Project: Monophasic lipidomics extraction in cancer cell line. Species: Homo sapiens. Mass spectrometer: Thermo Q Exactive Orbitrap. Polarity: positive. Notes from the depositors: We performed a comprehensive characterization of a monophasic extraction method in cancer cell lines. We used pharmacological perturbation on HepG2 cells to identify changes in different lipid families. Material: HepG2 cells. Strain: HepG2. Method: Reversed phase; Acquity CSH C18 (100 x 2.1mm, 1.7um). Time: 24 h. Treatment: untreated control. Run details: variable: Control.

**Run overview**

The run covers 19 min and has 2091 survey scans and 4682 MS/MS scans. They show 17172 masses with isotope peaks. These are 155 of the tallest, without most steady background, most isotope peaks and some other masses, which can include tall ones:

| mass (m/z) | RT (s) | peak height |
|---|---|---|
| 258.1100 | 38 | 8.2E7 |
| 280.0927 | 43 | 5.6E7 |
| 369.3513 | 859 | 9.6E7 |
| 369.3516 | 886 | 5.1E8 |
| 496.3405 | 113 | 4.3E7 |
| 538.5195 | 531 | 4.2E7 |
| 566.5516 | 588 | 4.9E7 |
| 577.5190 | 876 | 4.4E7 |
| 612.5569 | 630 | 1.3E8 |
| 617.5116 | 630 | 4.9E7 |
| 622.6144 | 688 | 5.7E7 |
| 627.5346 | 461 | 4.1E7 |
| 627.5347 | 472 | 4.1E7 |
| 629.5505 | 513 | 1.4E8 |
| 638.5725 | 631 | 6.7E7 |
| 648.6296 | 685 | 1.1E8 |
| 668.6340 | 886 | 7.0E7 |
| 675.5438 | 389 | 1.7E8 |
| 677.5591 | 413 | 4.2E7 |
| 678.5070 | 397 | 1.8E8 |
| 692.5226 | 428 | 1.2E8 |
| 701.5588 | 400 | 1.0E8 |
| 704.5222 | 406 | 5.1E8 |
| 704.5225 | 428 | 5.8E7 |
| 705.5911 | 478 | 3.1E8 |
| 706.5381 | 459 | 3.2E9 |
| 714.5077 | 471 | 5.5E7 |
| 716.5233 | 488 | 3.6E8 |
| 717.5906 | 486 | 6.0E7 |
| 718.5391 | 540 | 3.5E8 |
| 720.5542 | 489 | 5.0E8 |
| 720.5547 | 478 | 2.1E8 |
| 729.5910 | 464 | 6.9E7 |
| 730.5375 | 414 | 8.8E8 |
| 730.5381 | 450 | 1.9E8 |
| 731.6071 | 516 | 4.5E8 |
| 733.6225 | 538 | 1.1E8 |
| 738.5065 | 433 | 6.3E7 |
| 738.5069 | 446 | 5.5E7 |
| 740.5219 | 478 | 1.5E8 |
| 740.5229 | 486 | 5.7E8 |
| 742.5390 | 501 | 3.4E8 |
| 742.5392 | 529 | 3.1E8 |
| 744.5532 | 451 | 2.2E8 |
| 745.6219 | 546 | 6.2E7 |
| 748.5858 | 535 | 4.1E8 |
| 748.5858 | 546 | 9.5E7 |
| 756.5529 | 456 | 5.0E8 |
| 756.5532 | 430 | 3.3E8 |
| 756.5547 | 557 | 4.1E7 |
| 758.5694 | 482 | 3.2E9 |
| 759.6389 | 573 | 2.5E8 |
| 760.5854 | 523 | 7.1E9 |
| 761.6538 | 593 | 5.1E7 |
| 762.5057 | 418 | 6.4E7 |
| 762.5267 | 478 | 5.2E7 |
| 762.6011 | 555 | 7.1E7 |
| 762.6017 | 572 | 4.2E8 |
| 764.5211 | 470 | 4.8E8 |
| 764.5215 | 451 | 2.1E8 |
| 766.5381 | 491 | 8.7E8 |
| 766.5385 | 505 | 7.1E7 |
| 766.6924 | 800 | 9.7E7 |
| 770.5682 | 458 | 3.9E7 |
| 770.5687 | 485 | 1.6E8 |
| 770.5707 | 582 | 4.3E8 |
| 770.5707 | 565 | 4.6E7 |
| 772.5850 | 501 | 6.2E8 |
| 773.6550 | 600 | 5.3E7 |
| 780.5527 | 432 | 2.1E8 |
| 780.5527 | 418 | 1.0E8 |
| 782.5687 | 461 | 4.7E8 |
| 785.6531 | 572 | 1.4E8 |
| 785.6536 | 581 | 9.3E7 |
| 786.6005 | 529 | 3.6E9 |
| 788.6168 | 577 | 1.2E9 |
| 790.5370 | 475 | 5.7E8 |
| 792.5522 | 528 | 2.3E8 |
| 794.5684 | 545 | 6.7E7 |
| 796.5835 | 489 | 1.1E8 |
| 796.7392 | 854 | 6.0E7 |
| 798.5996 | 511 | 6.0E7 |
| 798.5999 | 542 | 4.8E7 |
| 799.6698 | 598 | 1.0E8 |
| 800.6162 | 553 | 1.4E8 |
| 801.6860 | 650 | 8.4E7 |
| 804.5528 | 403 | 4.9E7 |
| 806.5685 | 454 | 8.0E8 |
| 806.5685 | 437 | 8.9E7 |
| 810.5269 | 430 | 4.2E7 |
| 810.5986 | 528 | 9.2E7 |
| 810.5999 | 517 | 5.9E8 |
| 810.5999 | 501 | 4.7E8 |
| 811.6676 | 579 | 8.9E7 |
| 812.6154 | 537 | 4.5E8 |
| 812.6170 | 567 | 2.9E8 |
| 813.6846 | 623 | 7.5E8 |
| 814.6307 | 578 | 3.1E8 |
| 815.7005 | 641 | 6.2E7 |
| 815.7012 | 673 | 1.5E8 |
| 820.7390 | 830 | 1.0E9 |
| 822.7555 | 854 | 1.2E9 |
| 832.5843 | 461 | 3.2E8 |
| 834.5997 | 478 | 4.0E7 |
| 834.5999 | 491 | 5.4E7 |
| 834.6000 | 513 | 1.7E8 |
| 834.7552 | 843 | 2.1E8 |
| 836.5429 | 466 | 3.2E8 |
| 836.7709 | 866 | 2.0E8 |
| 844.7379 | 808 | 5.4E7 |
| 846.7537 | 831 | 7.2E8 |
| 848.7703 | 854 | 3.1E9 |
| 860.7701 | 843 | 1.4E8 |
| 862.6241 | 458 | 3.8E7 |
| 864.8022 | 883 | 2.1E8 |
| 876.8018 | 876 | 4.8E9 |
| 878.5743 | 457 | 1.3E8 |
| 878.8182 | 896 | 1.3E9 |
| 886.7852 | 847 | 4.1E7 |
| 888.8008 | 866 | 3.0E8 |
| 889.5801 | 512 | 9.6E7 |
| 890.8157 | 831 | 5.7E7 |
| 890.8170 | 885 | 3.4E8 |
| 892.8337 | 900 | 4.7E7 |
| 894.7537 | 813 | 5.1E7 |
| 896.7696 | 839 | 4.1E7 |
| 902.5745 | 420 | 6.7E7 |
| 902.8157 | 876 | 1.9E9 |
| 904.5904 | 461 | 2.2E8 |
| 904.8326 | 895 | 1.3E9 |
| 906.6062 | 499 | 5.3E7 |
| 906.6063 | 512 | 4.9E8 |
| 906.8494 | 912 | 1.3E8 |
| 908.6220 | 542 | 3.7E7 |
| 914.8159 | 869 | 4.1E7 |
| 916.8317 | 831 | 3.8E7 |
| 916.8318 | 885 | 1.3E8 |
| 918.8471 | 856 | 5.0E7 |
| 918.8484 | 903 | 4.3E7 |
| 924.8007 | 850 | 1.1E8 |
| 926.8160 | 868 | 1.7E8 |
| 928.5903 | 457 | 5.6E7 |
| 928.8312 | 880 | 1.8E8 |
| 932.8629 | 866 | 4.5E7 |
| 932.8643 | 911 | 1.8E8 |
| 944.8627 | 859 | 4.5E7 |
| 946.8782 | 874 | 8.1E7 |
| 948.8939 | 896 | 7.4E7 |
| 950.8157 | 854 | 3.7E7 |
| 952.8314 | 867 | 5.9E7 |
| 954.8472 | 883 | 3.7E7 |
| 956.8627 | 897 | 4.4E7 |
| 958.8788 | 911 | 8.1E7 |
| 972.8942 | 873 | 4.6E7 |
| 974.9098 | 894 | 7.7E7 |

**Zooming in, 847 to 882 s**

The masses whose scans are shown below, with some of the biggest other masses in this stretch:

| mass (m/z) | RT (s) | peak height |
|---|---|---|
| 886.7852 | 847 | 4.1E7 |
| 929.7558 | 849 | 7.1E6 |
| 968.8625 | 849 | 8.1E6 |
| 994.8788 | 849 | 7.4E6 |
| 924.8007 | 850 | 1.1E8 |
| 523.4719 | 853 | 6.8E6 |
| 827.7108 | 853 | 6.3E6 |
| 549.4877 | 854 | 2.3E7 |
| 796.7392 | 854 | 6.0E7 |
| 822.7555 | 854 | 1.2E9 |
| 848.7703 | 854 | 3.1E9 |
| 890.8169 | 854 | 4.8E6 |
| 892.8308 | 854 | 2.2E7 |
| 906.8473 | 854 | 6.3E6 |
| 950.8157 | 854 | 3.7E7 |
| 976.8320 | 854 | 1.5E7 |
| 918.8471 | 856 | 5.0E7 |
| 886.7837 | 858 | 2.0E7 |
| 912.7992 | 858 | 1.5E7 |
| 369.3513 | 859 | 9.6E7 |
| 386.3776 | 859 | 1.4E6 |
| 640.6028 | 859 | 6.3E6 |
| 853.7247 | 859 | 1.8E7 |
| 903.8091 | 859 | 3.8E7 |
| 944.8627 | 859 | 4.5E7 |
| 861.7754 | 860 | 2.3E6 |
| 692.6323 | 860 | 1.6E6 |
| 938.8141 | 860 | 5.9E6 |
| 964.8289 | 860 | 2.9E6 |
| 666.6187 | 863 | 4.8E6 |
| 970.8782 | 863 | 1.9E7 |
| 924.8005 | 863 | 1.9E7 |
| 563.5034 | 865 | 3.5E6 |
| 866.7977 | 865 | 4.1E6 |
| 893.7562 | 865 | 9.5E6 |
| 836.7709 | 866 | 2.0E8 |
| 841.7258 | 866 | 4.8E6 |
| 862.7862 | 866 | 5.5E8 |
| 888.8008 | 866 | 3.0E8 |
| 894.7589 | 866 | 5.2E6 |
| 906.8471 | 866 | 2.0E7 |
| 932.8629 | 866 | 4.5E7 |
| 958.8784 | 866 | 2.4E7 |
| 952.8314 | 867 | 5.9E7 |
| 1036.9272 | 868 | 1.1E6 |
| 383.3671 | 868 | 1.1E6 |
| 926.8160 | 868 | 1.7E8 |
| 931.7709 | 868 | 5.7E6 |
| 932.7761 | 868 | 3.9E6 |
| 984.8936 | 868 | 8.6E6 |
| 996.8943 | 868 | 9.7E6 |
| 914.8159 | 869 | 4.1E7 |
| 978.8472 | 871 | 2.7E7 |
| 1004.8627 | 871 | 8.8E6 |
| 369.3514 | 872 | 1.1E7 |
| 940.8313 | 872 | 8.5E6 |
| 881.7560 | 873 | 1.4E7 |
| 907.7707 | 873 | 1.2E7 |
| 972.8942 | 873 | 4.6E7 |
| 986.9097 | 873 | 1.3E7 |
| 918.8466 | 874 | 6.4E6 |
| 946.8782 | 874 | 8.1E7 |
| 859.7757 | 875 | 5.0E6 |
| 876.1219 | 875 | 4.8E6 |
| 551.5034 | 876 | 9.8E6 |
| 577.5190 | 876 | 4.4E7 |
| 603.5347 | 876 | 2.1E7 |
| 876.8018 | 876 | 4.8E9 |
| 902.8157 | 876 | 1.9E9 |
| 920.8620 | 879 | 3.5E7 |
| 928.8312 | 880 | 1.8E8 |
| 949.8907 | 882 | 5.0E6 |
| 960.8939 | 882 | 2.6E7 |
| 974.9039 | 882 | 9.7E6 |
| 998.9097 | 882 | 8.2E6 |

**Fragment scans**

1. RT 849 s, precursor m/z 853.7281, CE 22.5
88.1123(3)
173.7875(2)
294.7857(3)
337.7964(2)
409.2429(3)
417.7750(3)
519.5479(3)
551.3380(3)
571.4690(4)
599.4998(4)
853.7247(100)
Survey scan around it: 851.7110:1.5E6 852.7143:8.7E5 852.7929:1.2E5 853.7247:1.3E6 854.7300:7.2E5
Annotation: Composition C53H98NaO6+; not identified further. This ion alone may not settle the call.

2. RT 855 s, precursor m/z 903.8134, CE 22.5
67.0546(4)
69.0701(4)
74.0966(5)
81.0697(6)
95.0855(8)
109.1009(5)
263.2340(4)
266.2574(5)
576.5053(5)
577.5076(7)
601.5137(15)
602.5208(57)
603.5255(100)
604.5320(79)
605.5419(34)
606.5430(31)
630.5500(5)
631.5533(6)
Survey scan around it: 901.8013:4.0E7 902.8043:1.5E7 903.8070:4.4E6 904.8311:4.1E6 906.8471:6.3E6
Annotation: Composition C56H107N2O6+; not identified further. This ion alone may not settle the call. Estimated probability 0.97.
Fragment ions:
  606.5430 = C38H72NO4+
  604.5320 = C38H70NO4+
  603.5255 = C38H69NO4+•
  601.5137 = C34H69N2O6+
  263.2340 = C13H31N2O3+
  109.1009 = C8H13+
  95.0855 = C7H11+
  81.0697 = C6H9+
  74.0966 = C4H12N+
  69.0701 = C5H9+
  67.0546 = C5H7+

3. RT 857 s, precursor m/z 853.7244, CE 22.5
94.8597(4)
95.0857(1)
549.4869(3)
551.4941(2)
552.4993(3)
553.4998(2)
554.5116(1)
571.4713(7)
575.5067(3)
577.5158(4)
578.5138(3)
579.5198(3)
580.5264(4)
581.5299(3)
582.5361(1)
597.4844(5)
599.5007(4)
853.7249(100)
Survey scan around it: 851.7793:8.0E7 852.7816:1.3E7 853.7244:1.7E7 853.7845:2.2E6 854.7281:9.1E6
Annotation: Likely formula C53H98O6 ([M+Na]+, ion C53H98NaO6+). Estimated probability 0.93. Likely class: Glycerolipids.
Fragment ions:
  853.7249 = precursor
  597.4844 = C37H66NaO4+
  575.5067 = C37H67O4+
  553.4998 = C38H65O2+
  95.0857 = C7H11+

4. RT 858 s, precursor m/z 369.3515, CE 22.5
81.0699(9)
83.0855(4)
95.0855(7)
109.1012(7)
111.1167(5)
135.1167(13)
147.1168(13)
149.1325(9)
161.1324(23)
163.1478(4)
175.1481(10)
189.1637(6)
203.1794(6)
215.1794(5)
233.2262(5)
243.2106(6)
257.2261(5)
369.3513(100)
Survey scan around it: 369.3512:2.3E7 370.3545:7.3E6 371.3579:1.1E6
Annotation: Composition C27H45+; not identified further. Estimated probability 1.00. Likely class: Steroids and steroid derivatives. Possibly formed in the source.
Fragment ions:
  369.3513 = precursor
  257.2261 = C19H29+ (loss of C8H16)
  243.2106 = C18H27+ (loss of C9H18)
  233.2262 = C17H29+ (loss of C10H16)
  215.1794 = C16H23+ (loss of C11H22)
  203.1794 = C15H23+ (loss of C12H22)
  189.1637 = C14H21+ (loss of C13H24)
  175.1481 = C13H19+ (loss of C14H26)
  163.1478 = C12H19+
  161.1324 = C12H17+
  149.1325 = C11H17+
  147.1168 = C11H15+
  135.1167 = C10H15+
  111.1167 = C8H15+
  109.1012 = C8H13+
  95.0855 = C7H11+
  83.0855 = C6H11+
  81.0699 = C6H9+

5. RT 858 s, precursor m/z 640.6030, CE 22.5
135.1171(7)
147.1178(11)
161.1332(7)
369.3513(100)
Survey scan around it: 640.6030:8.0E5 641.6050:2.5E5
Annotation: CE 16:1, C43H74O2, [M+NH4]+; cholesteryl ester by its class-specific fragments. Double-bond position and branching are not determined.
Fragment ions:
  369.3513 = C27H45+
  161.1332 = C12H17+
  147.1178 = C11H15+
  135.1171 = C10H15+

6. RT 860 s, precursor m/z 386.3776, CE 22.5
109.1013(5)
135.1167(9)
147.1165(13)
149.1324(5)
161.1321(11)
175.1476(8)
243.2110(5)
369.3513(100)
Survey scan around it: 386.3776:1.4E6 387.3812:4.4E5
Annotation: Composition C27H48N+; not identified further. Estimated probability 1.00. Likely class: Steroids and steroid derivatives.
Fragment ions:
  369.3513 = C27H45+ (loss of NH3)
  243.2110 = C18H27+ (loss of C9H21N)
  175.1476 = C13H19+
  161.1321 = C12H17+
  149.1324 = C11H17+
  147.1165 = C11H15+
  135.1167 = C10H15+
  109.1013 = C8H13+

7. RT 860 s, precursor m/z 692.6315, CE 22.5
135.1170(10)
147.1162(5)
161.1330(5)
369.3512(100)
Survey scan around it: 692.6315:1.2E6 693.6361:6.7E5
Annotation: CE 20:3, C47H78O2, [M+NH4]+; cholesteryl ester by its class-specific fragments.
Fragment ions:
  369.3512 = C27H45+
  161.1330 = C12H17+
  147.1162 = C11H15+
  135.1170 = C10H15+

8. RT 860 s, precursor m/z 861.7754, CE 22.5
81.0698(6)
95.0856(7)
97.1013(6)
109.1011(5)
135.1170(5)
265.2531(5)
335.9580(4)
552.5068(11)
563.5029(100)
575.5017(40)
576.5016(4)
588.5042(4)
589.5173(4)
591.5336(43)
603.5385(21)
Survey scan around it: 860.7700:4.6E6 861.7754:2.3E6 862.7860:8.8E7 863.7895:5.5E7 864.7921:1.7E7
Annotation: Low-mass fragments fit 135.1170 C10H15+, 97.1013 C7H13+, 95.0856 C7H11+, 81.0698 C6H9+. No formula scored well. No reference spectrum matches.

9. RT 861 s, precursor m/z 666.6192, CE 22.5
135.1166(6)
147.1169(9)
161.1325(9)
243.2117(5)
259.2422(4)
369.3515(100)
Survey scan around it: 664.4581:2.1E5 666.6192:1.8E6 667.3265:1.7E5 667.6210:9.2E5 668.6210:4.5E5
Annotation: Fragments are those of a cholesteryl ester. Mass fits CE 18:2, C45H76O2, as [M+NH4]+.
Fragment ions:
  369.3515 = C27H45+
  259.2422 = C19H31+
  243.2117 = C18H27+
  161.1325 = C12H17+
  147.1169 = C11H15+
  135.1166 = C10H15+

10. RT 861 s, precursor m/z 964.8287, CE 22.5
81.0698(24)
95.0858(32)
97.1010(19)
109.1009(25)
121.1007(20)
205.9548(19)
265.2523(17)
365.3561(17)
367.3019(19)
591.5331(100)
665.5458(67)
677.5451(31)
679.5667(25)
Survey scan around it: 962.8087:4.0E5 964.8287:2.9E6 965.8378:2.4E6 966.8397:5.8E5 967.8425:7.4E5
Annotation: Level 3: TG 59:7 | C62H106O6 | [M+NH4]+.
Fragment ions:
  679.5667 = C45H75O4+
  591.5331 = C38H71O4+
  265.2523 = C18H33O+
  121.1007 = C9H13+
  109.1009 = C8H13+
  97.1010 = C7H13+
  95.0858 = C7H11+
  81.0698 = C6H9+

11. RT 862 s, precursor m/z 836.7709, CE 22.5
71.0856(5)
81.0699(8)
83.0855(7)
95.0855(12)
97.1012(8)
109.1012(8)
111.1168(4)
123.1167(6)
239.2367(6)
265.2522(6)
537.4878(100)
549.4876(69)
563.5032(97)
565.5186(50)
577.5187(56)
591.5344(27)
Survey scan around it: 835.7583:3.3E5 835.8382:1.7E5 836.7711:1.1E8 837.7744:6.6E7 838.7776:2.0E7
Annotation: [M+NH4]+ of TG 49:1, C52H98O6 (rule-based lipid annotation).
Fragment ions:
  591.5344 = C38H71O4+
  577.5187 = C37H69O4+
  565.5186 = C36H69O4+
  563.5032 = C36H67O4+
  549.4876 = C35H65O4+
  537.4878 = C34H65O4+
  265.2522 = C18H33O+
  239.2367 = C16H31O+
  123.1167 = C9H15+
  111.1168 = C8H15+
  109.1012 = C8H13+
  97.1012 = C7H13+
  95.0855 = C7H11+
  83.0855 = C6H11+
  81.0699 = C6H9+
  71.0856 = C5H11+

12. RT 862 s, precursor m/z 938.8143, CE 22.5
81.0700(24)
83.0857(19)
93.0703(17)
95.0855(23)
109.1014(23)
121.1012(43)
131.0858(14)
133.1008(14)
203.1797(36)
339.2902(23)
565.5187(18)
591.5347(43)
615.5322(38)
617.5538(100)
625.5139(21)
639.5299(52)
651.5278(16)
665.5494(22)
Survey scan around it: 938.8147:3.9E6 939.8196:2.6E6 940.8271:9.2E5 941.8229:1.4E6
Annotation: Composition C60H108NO6+; not identified further. Estimated probability 0.92.
Fragment ions:
  665.5494 = C44H73O4+
  615.5322 = C40H71O4+
  591.5347 = C38H71O4+
  565.5187 = C36H69O4+
  339.2902 = C21H39O3+
  203.1797 = C15H23+
  133.1008 = C10H13+
  131.0858 = C10H11+
  121.1012 = C9H13+
  109.1014 = C8H13+
  95.0855 = C7H11+
  93.0703 = C7H9+
  83.0857 = C6H11+
  81.0700 = C6H9+

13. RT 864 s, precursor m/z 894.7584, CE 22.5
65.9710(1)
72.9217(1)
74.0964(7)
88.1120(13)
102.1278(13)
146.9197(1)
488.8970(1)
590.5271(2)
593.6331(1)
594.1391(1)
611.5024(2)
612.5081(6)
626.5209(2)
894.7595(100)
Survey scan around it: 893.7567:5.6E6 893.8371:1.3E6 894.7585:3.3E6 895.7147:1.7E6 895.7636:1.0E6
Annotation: Best ion formula, uncertain: C56H102NaO6+. The selected precursor is its M+1 isotope peak.

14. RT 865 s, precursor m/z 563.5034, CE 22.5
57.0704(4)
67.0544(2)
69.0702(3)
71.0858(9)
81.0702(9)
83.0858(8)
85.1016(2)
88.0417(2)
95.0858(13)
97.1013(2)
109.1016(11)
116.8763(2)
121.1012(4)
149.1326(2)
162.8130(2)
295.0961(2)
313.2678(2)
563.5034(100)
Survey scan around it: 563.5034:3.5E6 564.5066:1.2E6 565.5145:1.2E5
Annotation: Elutes with scan 11, whose fragments include this mass, so it may be a piece formed before the scan. Going by this scan only: Composition C36H67O4+; not identified further. Estimated probability 0.99. Likely class: Glycerolipids.
Fragment ions:
  563.5034 = precursor
  149.1326 = C11H17+
  121.1012 = C9H13+
  109.1016 = C8H13+
  97.1013 = C7H13+
  95.0858 = C7H11+
  85.1016 = C6H13+
  83.0858 = C6H11+
  81.0702 = C6H9+
  71.0858 = C5H11+
  69.0702 = C5H9+
  67.0544 = C5H7+
  57.0704 = C4H9+

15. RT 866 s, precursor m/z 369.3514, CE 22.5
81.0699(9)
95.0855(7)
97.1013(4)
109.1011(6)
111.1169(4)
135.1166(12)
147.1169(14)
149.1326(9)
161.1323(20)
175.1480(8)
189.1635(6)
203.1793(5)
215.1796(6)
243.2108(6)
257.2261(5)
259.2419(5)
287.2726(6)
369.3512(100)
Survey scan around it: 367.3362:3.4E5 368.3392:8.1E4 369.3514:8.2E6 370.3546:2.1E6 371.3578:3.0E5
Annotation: Composition C27H45+; not identified further. Estimated probability 1.00. Likely class: Steroids and steroid derivatives.
Fragment ions:
  369.3512 = precursor
  287.2726 = C21H35+ (loss of C6H10)
  259.2419 = C19H31+ (loss of C8H14)
  257.2261 = C19H29+ (loss of C8H16)
  243.2108 = C18H27+ (loss of C9H18)
  215.1796 = C16H23+ (loss of C11H22)
  203.1793 = C15H23+ (loss of C12H22)
  189.1635 = C14H21+ (loss of C13H24)
  175.1480 = C13H19+ (loss of C14H26)
  161.1323 = C12H17+
  149.1326 = C11H17+
  147.1169 = C11H15+
  135.1166 = C10H15+
  111.1169 = C8H15+
  109.1011 = C8H13+
  97.1013 = C7H13+
  95.0855 = C7H11+
  81.0699 = C6H9+

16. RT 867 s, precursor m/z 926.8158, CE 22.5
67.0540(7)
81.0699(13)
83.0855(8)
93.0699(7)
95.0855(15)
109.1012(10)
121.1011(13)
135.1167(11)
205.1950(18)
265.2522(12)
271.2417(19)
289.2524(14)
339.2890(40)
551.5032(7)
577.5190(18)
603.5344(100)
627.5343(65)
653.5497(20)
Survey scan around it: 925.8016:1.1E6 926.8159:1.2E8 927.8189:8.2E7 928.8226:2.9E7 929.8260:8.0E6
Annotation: triacylglycerol; TG 56:5; C59H104O6; [M+NH4]+.
Fragment ions:
  653.5497 = C43H73O4+
  627.5343 = C41H71O4+
  603.5344 = C39H71O4+
  577.5190 = C37H69O4+
  551.5032 = C35H67O4+
  339.2890 = C21H39O3+
  289.2524 = C20H33O+
  271.2417 = C20H31+
  265.2522 = C18H33O+
  205.1950 = C15H25+
  135.1167 = C10H15+
  121.1011 = C9H13+
  109.1012 = C8H13+
  95.0855 = C7H11+
  93.0699 = C7H9+
  83.0855 = C6H11+
  81.0699 = C6H9+
  67.0540 = C5H7+

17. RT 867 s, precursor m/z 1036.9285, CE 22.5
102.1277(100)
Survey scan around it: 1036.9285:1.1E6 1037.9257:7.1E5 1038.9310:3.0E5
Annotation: Best ion formula, uncertain: C67H122NO6+. Estimated probability 0.72.

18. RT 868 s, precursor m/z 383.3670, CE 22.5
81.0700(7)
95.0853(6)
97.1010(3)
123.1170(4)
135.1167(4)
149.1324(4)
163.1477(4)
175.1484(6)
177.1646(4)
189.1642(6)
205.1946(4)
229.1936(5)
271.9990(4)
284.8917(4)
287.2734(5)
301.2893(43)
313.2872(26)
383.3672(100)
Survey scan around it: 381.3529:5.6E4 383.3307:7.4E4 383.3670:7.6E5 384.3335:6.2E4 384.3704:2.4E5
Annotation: The ion is best explained as C28H47+.
Fragment ions:
  383.3672 = precursor
  313.2872 = C23H37+ (loss of C5H10)
  301.2893 = C22H37+ (loss of C6H10)
  287.2734 = C21H35+ (loss of C7H12)
  229.1936 = C17H25+ (loss of C11H22)
  205.1946 = C15H25+ (loss of C13H22)
  189.1642 = C14H21+ (loss of C14H26)
  177.1646 = C13H21+
  175.1484 = C13H19+
  163.1477 = C12H19+
  149.1324 = C11H17+
  135.1167 = C10H15+
  123.1170 = C9H15+
  97.1010 = C7H13+
  95.0853 = C7H11+
  81.0700 = C6H9+

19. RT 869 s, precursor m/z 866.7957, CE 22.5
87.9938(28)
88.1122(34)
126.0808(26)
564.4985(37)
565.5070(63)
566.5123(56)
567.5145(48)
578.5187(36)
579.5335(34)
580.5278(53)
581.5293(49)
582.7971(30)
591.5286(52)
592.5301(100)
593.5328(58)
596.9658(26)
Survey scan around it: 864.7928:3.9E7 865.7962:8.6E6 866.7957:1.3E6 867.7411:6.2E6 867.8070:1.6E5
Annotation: Best ion formula, uncertain: C54H106NO6+. The selected precursor is its M+2 isotope peak. Estimated probability 0.81.

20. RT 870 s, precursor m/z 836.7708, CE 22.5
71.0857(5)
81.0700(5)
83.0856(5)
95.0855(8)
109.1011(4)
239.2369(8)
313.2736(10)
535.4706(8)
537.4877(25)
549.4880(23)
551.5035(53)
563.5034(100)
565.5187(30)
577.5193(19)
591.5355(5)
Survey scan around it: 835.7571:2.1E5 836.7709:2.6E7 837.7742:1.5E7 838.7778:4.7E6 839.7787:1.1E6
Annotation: [M+NH4]+ of TG 49:1, C52H98O6 (rule-based lipid annotation).
Fragment ions:
  591.5355 = C38H71O4+
  577.5193 = C37H69O4+
  565.5187 = C36H69O4+
  563.5034 = C36H67O4+
  551.5035 = C35H67O4+
  549.4880 = C35H65O4+
  537.4877 = C34H65O4+
  535.4706 = C34H63O4+
  313.2736 = C19H37O3+
  239.2369 = C16H31O+
  109.1011 = C8H13+
  95.0855 = C7H11+
  83.0856 = C6H11+
  81.0700 = C6H9+
  71.0857 = C5H11+

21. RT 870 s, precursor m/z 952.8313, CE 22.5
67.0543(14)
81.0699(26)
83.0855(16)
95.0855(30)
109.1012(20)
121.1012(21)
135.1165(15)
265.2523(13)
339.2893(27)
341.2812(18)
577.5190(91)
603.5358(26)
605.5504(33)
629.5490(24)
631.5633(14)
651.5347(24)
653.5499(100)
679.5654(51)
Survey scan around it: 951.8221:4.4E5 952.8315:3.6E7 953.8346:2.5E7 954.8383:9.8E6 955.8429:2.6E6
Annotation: triacylglycerol; TG 58:6; C61H106O6; [M+NH4]+.
Fragment ions:
  679.5654 = C45H75O4+
  653.5499 = C43H73O4+
  651.5347 = C43H71O4+
  631.5633 = C41H75O4+
  629.5490 = C41H73O4+
  605.5504 = C39H73O4+
  603.5358 = C39H71O4+
  577.5190 = C37H69O4+
  339.2893 = C21H39O3+
  265.2523 = C18H33O+
  135.1165 = C10H15+
  121.1012 = C9H13+
  109.1012 = C8H13+
  95.0855 = C7H11+
  83.0855 = C6H11+
  81.0699 = C6H9+
  67.0543 = C5H7+

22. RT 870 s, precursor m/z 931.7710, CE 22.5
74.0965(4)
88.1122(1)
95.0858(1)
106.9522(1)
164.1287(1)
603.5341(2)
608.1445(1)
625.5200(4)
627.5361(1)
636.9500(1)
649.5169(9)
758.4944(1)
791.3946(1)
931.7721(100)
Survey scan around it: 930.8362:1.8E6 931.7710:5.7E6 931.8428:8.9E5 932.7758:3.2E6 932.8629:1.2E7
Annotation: Elutes with scan 16, and the two masses fit one molecule, C59H104O6, as [M+NH4]+ there and [M+Na]+ here. That would make the ion C59H104NaO6+.
Fragment ions:
  931.7721 = precursor
  627.5361 = C41H71O4+
  95.0858 = C7H11+

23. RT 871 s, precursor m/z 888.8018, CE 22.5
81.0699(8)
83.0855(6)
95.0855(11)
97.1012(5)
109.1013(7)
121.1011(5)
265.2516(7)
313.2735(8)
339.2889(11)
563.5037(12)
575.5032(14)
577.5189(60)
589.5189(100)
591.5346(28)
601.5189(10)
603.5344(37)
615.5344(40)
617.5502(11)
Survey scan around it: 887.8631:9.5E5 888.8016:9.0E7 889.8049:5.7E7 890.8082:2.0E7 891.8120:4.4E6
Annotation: [M+NH4]+ of TG 53:3, C56H102O6 (rule-based lipid annotation).
Fragment ions:
  617.5502 = C40H73O4+
  615.5344 = C40H71O4+
  603.5344 = C39H71O4+
  601.5189 = C39H69O4+
  591.5346 = C38H71O4+
  589.5189 = C38H69O4+
  577.5189 = C37H69O4+
  575.5032 = C37H67O4+
  563.5037 = C36H67O4+
  339.2889 = C21H39O3+
  313.2735 = C19H37O3+
  265.2516 = C18H33O+
  121.1011 = C9H13+
  109.1013 = C8H13+
  97.1012 = C7H13+
  95.0855 = C7H11+
  83.0855 = C6H11+
  81.0699 = C6H9+

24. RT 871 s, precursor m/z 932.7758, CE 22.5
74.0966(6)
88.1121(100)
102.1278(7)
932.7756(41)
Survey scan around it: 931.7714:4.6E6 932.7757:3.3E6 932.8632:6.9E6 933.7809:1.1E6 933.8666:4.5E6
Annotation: Composition C59H104NaO6+; not identified further. The selected precursor is its M+1 isotope peak. The spectrum may be mixed.

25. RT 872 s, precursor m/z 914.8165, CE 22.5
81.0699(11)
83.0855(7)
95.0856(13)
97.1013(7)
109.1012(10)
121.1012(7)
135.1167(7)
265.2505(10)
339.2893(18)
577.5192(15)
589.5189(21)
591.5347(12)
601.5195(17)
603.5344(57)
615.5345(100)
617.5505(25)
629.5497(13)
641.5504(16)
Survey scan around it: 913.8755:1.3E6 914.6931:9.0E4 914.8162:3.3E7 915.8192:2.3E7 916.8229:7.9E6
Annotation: Lipid: TG 55:4 (C58H104O6, [M+NH4]+).
Fragment ions:
  641.5504 = C42H73O4+
  629.5497 = C41H73O4+
  617.5505 = C40H73O4+
  615.5345 = C40H71O4+
  603.5344 = C39H71O4+
  601.5195 = C39H69O4+
  591.5347 = C38H71O4+
  589.5189 = C38H69O4+
  577.5192 = C37H69O4+
  339.2893 = C21H39O3+
  135.1167 = C10H15+
  121.1012 = C9H13+
  109.1012 = C8H13+
  97.1013 = C7H13+
  95.0856 = C7H11+
  83.0855 = C6H11+
  81.0699 = C6H9+

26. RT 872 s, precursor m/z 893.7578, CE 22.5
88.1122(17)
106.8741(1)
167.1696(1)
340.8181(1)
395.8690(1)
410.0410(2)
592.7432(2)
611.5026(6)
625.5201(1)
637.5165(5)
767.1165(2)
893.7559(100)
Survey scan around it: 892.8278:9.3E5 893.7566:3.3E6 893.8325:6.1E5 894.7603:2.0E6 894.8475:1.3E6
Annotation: Appears at about the same time as scan 23, and the two masses fit one molecule, C56H102O6, as [M+NH4]+ there and [M+Na]+ here. That would make the ion C56H102NaO6+.

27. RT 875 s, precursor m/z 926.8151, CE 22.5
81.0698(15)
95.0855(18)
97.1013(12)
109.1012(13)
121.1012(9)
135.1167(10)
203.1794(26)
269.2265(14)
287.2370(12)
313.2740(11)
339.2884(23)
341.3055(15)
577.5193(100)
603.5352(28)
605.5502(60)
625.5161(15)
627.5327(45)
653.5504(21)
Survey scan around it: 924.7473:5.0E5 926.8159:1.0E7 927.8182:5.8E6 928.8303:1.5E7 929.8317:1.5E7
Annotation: Level 3: TG 56:5 | C59H104O6 | [M+NH4]+.
Fragment ions:
  653.5504 = C43H73O4+
  627.5327 = C41H71O4+
  625.5161 = C41H69O4+
  605.5502 = C39H73O4+
  603.5352 = C39H71O4+
  577.5193 = C37H69O4+
  341.3055 = C21H41O3+
  339.2884 = C21H39O3+
  313.2740 = C19H37O3+
  287.2370 = C20H31O+
  269.2265 = C20H29+
  203.1794 = C15H23+
  135.1167 = C10H15+
  121.1012 = C9H13+
  109.1012 = C8H13+
  97.1013 = C7H13+
  95.0855 = C7H11+
  81.0698 = C6H9+

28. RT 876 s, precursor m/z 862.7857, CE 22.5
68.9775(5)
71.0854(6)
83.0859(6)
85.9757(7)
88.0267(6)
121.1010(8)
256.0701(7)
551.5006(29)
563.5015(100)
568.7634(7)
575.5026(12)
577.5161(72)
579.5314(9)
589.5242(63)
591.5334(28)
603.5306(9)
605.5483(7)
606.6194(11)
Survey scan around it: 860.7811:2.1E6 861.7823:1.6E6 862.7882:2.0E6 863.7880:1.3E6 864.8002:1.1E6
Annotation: Composition C54H104NO6+; not identified further. Estimated probability 1.00. Likely class: Glycerolipids.
Fragment ions:
  606.6194 = C40H80NO2+
  605.5483 = C39H73O4+
  591.5334 = C38H71O4+
  579.5314 = C37H71O4+
  577.5161 = C37H69O4+
  575.5026 = C37H67O4+
  563.5015 = C36H67O4+
  551.5006 = C35H67O4+
  121.1010 = C9H13+
  83.0859 = C6H11+
  71.0854 = C5H11+

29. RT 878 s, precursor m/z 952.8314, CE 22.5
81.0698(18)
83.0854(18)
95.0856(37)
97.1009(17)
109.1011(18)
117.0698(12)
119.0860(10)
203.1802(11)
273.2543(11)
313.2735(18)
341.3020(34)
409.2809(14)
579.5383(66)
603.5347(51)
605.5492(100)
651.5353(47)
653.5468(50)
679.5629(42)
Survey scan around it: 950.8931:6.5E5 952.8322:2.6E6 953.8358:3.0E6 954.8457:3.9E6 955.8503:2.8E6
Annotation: Composition C61H110NO6+; not identified further. Estimated probability 0.99. Likely class: Glycerolipids.
Fragment ions:
  679.5629 = C45H75O4+
  653.5468 = C43H73O4+
  651.5353 = C43H71O4+
  605.5492 = C39H73O4+
  603.5347 = C39H71O4+
  579.5383 = C40H69NO+•
  409.2809 = C23H39NO5+•
  313.2735 = C19H37O3+
  203.1802 = C15H23+
  119.0860 = C9H11+
  117.0698 = C9H9+
  109.1011 = C8H13+
  97.1009 = C7H13+
  95.0856 = C7H11+
  83.0854 = C6H11+
  81.0698 = C6H9+

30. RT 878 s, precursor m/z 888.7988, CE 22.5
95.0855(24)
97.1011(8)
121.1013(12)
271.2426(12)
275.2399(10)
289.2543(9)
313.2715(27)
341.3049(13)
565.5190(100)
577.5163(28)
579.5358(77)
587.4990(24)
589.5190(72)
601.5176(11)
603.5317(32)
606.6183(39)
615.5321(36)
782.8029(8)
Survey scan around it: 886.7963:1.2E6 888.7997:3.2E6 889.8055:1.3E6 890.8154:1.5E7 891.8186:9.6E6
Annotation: Composition C56H106NO6+; not identified further. Estimated probability 0.96. Likely class: Glycerolipids.
Fragment ions:
  615.5321 = C40H71O4+
  606.6183 = C40H80NO2+
  603.5317 = C39H71O4+
  601.5176 = C39H69O4+
  589.5190 = C38H69O4+
  579.5358 = C37H71O4+
  577.5163 = C37H69O4+
  565.5190 = C36H69O4+
  341.3049 = C21H41O3+
  289.2543 = C20H33O+
  271.2426 = C20H31+
  121.1013 = C9H13+
  97.1011 = C7H13+
  95.0855 = C7H11+

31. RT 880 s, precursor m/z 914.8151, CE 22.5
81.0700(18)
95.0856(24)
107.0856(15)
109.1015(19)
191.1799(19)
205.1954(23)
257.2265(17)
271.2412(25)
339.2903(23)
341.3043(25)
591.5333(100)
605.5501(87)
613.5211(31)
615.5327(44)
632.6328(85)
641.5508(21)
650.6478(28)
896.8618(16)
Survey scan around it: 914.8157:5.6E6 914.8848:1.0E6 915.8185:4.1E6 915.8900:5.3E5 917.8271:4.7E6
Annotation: Composition C58H108NO6+; not identified further. Estimated probability 0.96. Likely class: Glycerolipids. This scan alone may not settle the call.
Fragment ions:
  650.6478 = C42H84NO3+
  641.5508 = C42H73O4+
  632.6328 = C42H82NO2+
  615.5327 = C40H71O4+
  613.5211 = C40H69O4+
  605.5501 = C39H73O4+
  591.5333 = C38H71O4+
  341.3043 = C21H41O3+
  339.2903 = C21H39O3+
  271.2412 = C20H31+
  257.2265 = C19H29+
  205.1954 = C15H25+
  191.1799 = C14H23+
  109.1015 = C8H13+
  107.0856 = C8H11+
  95.0856 = C7H11+
  81.0700 = C6H9+

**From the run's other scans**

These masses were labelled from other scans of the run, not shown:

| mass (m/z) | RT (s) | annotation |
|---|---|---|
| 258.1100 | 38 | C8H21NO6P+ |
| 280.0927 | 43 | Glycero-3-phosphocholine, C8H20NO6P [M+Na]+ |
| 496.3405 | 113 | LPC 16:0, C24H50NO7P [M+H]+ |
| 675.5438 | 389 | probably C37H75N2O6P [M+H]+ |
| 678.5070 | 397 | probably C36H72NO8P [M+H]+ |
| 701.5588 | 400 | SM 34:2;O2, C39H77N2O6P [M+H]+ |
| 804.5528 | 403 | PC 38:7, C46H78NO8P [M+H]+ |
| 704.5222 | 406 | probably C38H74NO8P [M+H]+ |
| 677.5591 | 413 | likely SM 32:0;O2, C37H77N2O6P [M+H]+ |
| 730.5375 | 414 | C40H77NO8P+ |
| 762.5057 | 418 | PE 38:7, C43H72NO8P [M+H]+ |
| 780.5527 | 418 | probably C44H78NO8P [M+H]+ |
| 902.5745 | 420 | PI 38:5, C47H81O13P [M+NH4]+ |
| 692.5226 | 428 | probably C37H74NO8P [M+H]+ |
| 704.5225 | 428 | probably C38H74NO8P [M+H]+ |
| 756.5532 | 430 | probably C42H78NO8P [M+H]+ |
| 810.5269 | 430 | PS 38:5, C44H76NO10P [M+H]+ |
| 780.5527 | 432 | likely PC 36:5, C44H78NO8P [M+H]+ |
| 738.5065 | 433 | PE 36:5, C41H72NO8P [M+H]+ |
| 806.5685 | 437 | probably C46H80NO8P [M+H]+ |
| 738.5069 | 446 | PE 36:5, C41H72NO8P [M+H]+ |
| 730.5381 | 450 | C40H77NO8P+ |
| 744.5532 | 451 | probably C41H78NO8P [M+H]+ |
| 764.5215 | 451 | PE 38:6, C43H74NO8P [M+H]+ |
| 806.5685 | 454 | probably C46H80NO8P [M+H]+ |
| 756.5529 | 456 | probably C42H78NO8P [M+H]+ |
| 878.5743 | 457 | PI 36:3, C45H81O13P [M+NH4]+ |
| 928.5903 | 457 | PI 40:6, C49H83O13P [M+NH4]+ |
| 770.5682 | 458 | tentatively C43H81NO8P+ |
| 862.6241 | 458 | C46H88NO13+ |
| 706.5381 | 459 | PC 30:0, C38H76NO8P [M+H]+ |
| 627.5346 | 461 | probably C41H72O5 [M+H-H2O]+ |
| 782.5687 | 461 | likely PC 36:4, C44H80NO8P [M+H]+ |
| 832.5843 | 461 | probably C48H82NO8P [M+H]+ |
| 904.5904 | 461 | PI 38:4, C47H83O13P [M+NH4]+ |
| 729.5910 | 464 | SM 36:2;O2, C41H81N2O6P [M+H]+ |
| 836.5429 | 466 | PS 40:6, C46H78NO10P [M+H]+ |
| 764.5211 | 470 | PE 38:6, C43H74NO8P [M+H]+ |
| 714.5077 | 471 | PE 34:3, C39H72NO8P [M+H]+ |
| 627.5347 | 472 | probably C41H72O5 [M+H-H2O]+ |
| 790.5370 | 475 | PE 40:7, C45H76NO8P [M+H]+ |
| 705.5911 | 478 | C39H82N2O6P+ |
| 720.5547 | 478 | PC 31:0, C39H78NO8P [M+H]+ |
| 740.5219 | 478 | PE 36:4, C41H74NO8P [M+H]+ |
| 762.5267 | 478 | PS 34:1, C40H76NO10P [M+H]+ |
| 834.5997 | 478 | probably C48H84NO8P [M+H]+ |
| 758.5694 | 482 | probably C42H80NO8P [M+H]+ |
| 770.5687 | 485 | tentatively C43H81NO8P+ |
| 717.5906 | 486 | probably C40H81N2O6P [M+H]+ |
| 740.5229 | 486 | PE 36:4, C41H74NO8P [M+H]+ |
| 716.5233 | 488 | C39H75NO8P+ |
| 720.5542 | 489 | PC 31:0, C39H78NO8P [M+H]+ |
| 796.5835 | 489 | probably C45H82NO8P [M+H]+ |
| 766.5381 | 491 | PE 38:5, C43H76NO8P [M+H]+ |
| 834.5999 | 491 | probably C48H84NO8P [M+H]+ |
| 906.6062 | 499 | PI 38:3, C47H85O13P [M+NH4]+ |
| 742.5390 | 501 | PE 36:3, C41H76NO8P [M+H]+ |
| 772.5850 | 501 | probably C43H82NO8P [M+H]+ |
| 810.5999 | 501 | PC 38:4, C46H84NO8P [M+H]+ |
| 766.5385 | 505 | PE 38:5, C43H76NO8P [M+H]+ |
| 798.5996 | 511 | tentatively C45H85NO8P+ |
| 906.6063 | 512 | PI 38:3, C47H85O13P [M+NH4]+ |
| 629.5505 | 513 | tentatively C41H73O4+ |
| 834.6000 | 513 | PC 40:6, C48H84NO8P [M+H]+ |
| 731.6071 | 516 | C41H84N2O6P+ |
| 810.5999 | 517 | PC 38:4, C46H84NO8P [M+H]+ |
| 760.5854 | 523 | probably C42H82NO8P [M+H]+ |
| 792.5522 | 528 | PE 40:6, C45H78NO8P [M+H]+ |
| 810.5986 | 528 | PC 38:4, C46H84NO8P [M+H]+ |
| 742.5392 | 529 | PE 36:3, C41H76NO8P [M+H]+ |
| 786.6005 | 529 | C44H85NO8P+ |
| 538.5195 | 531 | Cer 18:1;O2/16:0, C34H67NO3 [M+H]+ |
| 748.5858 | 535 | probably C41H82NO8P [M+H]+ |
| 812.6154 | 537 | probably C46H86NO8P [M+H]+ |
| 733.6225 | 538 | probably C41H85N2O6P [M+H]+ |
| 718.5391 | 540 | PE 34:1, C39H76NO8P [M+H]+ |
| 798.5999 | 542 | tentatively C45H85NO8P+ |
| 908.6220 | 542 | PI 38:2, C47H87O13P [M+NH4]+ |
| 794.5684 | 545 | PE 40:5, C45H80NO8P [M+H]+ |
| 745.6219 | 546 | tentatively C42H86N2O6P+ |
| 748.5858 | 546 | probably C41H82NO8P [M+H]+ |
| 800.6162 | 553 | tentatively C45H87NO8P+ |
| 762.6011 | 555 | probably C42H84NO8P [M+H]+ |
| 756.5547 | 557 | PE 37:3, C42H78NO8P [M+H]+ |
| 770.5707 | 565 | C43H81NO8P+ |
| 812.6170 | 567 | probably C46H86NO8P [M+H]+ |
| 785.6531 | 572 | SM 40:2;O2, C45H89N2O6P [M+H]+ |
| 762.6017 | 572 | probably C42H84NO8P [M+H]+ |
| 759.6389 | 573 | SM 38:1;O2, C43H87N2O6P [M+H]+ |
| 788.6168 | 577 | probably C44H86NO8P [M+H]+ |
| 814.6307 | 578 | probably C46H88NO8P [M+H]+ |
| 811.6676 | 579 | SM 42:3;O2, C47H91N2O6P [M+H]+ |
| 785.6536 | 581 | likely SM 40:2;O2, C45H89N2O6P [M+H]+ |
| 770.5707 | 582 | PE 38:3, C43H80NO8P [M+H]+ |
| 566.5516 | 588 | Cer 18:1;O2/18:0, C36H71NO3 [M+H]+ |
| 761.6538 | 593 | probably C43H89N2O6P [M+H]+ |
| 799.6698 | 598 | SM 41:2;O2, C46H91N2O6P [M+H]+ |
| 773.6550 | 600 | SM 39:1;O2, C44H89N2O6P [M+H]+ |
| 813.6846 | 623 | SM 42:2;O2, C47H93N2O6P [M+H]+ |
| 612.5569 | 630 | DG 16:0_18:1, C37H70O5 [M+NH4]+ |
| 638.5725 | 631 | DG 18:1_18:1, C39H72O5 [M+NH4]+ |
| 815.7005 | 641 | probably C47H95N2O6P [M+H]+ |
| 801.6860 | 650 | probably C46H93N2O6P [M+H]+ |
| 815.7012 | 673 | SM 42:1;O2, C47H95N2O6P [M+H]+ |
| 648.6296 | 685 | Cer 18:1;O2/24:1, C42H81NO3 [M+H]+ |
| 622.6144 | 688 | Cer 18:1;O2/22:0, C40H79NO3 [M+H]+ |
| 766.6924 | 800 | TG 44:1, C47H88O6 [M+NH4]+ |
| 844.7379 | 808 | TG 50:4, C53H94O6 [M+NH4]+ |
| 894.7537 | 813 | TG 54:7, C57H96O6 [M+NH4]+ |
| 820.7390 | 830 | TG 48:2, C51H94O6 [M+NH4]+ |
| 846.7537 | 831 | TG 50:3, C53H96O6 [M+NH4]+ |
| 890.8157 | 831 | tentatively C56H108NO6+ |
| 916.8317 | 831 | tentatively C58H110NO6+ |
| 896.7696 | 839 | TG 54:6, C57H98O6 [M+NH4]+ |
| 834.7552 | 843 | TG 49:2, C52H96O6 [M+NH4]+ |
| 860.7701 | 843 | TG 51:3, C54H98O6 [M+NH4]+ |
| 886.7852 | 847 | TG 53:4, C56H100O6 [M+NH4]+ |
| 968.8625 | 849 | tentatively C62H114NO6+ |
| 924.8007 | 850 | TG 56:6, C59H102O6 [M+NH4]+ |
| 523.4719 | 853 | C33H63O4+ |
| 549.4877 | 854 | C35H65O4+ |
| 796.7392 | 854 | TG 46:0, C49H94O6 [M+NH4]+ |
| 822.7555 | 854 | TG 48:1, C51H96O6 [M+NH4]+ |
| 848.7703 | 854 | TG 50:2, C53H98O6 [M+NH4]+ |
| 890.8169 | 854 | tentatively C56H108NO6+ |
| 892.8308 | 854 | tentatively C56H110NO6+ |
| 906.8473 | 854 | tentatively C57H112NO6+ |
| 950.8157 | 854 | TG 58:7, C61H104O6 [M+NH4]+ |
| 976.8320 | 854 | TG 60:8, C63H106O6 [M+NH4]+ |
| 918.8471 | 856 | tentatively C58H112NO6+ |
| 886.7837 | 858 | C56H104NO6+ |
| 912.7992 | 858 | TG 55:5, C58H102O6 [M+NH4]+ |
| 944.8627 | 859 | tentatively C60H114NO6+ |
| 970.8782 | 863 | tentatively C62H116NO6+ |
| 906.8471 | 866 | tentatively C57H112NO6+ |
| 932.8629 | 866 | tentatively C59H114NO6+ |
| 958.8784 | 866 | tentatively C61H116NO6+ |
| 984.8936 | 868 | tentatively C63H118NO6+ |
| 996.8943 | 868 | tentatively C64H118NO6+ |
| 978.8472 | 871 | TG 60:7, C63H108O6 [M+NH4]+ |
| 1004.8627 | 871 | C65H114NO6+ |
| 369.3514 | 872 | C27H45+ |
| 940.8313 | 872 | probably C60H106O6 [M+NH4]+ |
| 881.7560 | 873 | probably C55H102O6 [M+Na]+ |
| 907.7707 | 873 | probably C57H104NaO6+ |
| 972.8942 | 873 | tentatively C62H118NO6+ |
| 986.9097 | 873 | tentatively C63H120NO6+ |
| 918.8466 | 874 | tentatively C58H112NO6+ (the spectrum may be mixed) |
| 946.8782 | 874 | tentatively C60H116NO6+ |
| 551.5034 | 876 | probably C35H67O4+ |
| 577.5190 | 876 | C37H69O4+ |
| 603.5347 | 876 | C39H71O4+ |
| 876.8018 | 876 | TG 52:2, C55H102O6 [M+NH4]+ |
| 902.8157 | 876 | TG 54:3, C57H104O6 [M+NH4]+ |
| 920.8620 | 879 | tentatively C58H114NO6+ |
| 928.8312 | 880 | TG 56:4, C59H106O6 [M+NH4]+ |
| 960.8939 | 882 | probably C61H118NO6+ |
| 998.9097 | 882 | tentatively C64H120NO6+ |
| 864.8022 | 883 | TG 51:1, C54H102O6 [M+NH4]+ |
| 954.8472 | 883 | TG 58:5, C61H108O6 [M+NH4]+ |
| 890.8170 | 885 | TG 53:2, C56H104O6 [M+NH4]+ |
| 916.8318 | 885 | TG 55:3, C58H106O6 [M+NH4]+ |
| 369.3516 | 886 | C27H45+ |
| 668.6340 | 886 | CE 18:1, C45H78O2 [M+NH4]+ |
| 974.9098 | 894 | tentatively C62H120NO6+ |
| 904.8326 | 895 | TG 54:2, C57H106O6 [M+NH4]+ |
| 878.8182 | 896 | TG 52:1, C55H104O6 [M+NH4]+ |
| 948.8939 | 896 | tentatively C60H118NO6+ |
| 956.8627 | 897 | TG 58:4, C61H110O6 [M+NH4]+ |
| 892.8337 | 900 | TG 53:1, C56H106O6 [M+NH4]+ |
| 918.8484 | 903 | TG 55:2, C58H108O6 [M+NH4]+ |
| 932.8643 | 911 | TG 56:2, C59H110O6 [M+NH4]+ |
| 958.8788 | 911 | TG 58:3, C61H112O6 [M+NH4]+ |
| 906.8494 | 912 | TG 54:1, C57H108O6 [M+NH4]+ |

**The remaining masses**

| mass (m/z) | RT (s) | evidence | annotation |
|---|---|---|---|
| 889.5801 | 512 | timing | probably [M+H]+ of the molecule that gives 906.6063 (PI 38:3) |
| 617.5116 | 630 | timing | probably [M+Na]+ of the molecule that gives 612.5569 (DG 16:0_18:1) |
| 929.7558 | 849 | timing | probably [M+Na]+ of the molecule that gives 924.8007 (TG 56:6) |
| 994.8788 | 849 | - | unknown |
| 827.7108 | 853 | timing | probably [M+Na]+ of the molecule that gives 822.7555 (TG 48:1) |
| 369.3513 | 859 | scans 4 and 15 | C27H45+ |
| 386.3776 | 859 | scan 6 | C27H48N+ |
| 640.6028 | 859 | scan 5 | CE 16:1, C43H74O2 [M+NH4]+ |
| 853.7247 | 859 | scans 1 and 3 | probably C53H98O6 [M+Na]+ |
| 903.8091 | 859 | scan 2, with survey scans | probably an isotope peak of 900.7999, and not the ion that its scan alone suggests |
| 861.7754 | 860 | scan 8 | unknown |
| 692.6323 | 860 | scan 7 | CE 20:3, C47H78O2 [M+NH4]+ |
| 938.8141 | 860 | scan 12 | C60H108NO6+ |
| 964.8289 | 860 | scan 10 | TG 59:7, C62H106O6 [M+NH4]+ |
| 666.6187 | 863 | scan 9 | CE 18:2, C45H76O2 [M+NH4]+ |
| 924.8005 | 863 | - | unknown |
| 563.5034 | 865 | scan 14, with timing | C36H67O4+, probably an in-source fragment of the molecule that gives 888.8008 (TG 53:3) |
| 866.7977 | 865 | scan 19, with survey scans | probably an isotope peak of 862.7862 |
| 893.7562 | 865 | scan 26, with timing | probably [M+Na]+ of the molecule that gives 888.8008 (TG 53:3) |
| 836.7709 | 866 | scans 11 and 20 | TG 49:1, C52H98O6 [M+NH4]+ |
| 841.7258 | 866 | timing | probably [M+Na]+ of the molecule that gives 836.7709 (TG 49:1) |
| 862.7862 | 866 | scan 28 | C54H104NO6+ |
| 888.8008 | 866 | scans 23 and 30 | TG 53:3, C56H102O6 [M+NH4]+ |
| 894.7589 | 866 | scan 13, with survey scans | probably an isotope peak of 893.7562 |
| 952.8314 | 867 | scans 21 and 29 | TG 58:6, C61H106O6 [M+NH4]+ |
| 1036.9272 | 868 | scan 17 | tentatively C67H122NO6+ |
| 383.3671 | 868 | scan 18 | C28H47+ |
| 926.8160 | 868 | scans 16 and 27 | TG 56:5, C59H104O6 [M+NH4]+ |
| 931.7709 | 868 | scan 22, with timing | probably [M+Na]+ of the molecule that gives 926.8160 (TG 56:5) |
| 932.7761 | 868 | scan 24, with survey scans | probably an isotope peak of 931.7709 |
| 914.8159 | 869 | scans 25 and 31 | TG 55:4, C58H104O6 [M+NH4]+ |
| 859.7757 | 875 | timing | probably [M+H]+ of the molecule that gives 876.8018 (TG 52:2) |
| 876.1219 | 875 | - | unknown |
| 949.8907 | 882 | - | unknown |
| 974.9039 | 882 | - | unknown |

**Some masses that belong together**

- At 512 s, 2 masses probably come from one molecule, PI 38:3 (C47H85O13P): 906.6063 [M+NH4]+ and 889.5801 [M+H]+.
- At 630 s, 2 masses probably come from one molecule, DG 16:0_18:1 (C37H70O5): 612.5569 [M+NH4]+ and 617.5116 [M+Na]+.
- At 850 s, 2 masses probably come from one molecule, TG 56:6 (C59H102O6): 924.8007 [M+NH4]+ and 929.7558 [M+Na]+.
- At 854 s, 2 masses probably come from one molecule, TG 48:1 (C51H96O6): 822.7555 [M+NH4]+ and 827.7108 [M+Na]+.
- At 866 s, 3 masses probably come from one molecule, TG 53:3 (C56H102O6): 888.8008 [M+NH4]+, 893.7562 [M+Na]+ and 563.5034 fragment.
- At 866 s, 2 masses probably come from one molecule, TG 49:1 (C52H98O6): 836.7709 [M+NH4]+ and 841.7258 [M+Na]+.
- At 868 s, 2 masses probably come from one molecule, TG 56:5 (C59H104O6): 926.8160 [M+NH4]+ and 931.7709 [M+Na]+.
- At 876 s, 2 masses probably come from one molecule, TG 52:2 (C55H102O6): 876.8018 [M+NH4]+ and 859.7757 [M+H]+.